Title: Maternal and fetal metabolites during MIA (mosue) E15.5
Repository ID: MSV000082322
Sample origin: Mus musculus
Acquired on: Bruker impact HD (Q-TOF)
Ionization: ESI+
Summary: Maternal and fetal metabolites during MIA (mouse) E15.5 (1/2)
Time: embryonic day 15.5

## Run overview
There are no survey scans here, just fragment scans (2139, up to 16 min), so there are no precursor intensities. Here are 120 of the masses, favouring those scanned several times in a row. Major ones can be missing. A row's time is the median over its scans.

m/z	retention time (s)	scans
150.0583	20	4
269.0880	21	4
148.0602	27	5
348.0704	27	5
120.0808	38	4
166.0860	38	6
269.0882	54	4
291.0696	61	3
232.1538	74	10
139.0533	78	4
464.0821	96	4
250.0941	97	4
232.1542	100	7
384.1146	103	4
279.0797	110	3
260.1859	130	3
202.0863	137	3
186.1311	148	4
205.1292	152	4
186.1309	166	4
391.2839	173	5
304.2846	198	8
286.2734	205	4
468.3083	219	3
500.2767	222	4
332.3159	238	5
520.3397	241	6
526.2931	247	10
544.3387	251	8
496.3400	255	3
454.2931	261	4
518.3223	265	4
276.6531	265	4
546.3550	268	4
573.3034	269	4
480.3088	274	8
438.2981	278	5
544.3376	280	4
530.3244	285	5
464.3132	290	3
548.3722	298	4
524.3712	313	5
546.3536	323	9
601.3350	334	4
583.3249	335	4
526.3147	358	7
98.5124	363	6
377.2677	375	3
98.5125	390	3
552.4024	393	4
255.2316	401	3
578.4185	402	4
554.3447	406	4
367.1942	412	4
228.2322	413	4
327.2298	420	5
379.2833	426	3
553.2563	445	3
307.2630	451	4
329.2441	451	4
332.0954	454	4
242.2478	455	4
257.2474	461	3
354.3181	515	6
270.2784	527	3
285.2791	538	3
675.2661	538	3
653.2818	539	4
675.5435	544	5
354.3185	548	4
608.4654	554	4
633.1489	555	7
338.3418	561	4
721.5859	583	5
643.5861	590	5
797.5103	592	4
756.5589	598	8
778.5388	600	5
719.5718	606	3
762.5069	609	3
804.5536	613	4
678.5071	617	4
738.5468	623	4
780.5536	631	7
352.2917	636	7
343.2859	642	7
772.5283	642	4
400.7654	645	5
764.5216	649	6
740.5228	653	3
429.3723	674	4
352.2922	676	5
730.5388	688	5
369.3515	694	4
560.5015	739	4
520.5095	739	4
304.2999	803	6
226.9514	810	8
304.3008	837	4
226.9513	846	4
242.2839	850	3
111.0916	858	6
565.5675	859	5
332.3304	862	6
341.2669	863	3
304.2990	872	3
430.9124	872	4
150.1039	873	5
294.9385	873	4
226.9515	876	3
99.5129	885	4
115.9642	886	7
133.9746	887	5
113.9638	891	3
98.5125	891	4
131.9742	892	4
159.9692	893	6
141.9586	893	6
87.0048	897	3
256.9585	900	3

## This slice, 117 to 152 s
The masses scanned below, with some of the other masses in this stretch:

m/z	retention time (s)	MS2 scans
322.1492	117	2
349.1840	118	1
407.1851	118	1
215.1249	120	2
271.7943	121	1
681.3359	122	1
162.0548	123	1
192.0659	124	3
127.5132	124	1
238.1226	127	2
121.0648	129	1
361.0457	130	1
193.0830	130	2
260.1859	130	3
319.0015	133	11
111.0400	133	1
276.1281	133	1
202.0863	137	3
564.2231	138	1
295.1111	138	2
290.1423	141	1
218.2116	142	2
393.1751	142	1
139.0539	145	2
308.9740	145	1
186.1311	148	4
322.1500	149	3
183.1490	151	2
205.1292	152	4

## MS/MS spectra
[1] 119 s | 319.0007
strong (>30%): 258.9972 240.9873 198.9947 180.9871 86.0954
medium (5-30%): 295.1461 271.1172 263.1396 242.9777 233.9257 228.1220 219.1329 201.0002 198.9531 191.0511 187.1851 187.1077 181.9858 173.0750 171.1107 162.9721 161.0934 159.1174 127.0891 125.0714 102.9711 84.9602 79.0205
Small ions: 86.0954 C5H12N+. Commonly read as 86.0954 (leucine or isoleucine immonium), though other structures fit.

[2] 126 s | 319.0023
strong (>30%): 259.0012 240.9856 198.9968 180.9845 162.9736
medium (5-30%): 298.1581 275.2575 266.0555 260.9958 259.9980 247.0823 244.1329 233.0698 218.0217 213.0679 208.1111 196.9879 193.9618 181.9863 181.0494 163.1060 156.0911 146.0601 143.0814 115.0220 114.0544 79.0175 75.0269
Small ions: 114.0544 C5H8NO2+, 79.0175 C5H3O+.

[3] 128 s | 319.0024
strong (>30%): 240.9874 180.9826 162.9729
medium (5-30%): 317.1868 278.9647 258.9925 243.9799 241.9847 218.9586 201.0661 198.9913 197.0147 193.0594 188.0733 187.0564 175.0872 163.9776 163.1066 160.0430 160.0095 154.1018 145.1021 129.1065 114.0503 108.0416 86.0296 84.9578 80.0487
Small ions: 80.0487 C5H6N+.

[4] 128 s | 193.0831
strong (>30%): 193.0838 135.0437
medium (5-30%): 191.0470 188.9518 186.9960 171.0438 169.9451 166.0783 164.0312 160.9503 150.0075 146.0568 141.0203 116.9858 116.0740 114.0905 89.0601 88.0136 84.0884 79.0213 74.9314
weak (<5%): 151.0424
Tentative composition C9H14NaO3+. This ion alone may not settle the call.

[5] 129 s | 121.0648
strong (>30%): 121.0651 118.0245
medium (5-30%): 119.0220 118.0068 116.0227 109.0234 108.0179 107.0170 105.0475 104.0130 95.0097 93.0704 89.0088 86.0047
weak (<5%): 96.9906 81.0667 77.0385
Neutral losses: CO to 93.0704. Fragment formulas: 93.0704 C7H9+, 77.0385 C6H5+. Tentative composition C8H9O+.

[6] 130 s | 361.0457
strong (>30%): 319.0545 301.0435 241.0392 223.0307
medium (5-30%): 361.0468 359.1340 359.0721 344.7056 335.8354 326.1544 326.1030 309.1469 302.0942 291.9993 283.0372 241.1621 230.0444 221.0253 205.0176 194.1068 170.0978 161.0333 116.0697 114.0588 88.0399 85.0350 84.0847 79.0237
Small ions: 116.0697 C5H10NO2+, 88.0399 C3H6NO2+.

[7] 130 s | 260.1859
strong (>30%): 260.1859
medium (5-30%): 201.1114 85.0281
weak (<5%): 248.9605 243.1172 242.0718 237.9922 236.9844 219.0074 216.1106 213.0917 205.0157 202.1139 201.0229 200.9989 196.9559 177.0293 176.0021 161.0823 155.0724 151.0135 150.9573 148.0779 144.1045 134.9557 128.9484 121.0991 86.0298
Composition C13H26NO4+; not identified further. Estimated probability 0.94.

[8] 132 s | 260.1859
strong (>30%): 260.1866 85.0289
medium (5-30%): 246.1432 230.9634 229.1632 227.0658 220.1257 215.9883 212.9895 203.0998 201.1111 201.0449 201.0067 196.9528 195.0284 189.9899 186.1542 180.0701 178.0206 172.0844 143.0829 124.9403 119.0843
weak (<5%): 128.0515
Neutral losses: C3H9N to 201.1111. Small ions: 85.0289 C4H5O2+.

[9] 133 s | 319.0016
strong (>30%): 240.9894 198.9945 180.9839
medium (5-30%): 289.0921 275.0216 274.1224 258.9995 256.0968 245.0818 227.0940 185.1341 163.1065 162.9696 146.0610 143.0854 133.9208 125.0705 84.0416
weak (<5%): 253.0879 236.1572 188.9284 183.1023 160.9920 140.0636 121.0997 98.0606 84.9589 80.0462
No annotation.

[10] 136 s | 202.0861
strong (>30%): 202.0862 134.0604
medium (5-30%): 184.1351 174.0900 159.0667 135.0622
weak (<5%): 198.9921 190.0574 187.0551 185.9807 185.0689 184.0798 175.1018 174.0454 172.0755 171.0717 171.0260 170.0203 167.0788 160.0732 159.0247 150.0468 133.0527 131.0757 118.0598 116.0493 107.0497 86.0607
Neutral losses: CO to 174.0900. Ion C12H12NO2+, likely [M+H]+ of C12H11NO2; structure open. Estimated probability 0.84.

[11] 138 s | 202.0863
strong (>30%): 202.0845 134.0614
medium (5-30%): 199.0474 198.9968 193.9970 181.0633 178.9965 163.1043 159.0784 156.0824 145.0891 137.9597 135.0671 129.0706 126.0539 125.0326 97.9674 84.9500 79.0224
Tentative composition C12H12NO2+. This scan alone may not settle the call.

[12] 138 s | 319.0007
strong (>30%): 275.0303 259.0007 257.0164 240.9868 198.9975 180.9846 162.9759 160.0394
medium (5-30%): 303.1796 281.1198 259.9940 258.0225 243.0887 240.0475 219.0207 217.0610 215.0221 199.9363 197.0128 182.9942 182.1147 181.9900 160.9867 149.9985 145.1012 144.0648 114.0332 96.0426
No annotation.

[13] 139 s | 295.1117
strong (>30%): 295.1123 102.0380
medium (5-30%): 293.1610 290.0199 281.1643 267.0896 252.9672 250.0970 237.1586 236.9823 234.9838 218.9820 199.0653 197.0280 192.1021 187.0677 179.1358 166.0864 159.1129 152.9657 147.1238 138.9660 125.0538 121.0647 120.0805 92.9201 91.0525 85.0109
Small ions: 147.1238 C5H15N4O+, 121.0647 C8H9O+, 120.0805 C8H10N+. Commonly read as 120.0805 (phenylalanine immonium), though other structures fit.

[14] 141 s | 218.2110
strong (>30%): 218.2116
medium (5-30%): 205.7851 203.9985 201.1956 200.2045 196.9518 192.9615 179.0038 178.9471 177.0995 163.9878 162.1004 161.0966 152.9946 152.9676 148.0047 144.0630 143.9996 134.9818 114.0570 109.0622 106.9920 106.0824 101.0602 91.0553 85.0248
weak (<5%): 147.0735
Tentative composition C12H28NO2+.

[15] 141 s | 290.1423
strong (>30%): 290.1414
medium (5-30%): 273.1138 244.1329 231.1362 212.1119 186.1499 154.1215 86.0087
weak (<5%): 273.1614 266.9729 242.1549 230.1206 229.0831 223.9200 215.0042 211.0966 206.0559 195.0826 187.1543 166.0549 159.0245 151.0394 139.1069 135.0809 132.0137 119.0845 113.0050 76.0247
Neutral losses: NH3 to 273.1138, C2H4O2 to 230.1206. Small ions: 119.0845 C9H11+.

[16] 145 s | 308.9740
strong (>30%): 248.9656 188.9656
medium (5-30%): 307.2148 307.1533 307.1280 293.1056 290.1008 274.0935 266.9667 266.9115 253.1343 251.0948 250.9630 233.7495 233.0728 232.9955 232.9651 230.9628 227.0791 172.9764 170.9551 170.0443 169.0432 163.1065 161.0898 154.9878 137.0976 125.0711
No annotation.

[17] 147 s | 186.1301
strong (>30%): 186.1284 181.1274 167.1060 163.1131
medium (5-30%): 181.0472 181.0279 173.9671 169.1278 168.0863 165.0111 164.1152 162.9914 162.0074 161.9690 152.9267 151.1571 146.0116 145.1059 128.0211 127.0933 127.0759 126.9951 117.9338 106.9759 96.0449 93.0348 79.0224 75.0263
Not annotated.

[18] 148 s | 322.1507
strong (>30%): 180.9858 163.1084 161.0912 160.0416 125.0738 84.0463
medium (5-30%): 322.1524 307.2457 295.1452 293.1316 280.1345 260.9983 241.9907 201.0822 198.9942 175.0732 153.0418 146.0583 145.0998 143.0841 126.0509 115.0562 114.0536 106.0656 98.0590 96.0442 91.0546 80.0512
Small ions: 161.0912 C6H13N2O3+, 106.0656 C7H8N+, 91.0546 C7H7+.

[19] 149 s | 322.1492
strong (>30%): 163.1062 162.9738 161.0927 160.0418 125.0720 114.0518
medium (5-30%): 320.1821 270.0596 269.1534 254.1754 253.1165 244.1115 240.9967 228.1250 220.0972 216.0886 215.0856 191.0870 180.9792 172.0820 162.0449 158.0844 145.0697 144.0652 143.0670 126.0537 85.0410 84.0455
Small ions: 163.1062 C6H15N2O3+, 144.0652 C6H10NO3+.

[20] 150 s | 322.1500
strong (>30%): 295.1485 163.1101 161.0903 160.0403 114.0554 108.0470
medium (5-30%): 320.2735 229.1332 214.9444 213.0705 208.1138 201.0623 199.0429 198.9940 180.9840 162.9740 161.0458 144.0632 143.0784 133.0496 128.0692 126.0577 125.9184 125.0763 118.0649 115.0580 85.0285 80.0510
Small ions: 118.0649 C8H8N+, 114.0554 C5H8NO2+, 85.0285 C4H5O2+.

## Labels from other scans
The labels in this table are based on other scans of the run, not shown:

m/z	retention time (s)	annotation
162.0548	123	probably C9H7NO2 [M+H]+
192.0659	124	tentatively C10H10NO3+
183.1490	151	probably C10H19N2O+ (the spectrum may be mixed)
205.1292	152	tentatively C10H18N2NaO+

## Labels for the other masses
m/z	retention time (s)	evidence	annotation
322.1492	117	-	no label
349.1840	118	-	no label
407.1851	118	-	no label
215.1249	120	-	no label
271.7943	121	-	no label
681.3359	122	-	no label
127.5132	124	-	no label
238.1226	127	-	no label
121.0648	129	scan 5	tentatively C8H9O+
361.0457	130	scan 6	no label
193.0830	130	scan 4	tentatively C9H14NaO3+
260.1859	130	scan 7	C13H26NO4+
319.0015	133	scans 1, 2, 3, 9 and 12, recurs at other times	no label (perhaps background, or a peak's tail)
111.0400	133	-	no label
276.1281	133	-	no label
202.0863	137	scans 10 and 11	probably C12H11NO2 [M+H]+
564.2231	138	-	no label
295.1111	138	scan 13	no label
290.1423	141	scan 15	no label
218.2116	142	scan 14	tentatively C12H28NO2+
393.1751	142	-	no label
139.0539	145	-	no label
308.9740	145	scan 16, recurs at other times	no label (perhaps background, or a peak's tail)
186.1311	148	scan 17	no label
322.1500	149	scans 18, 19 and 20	no label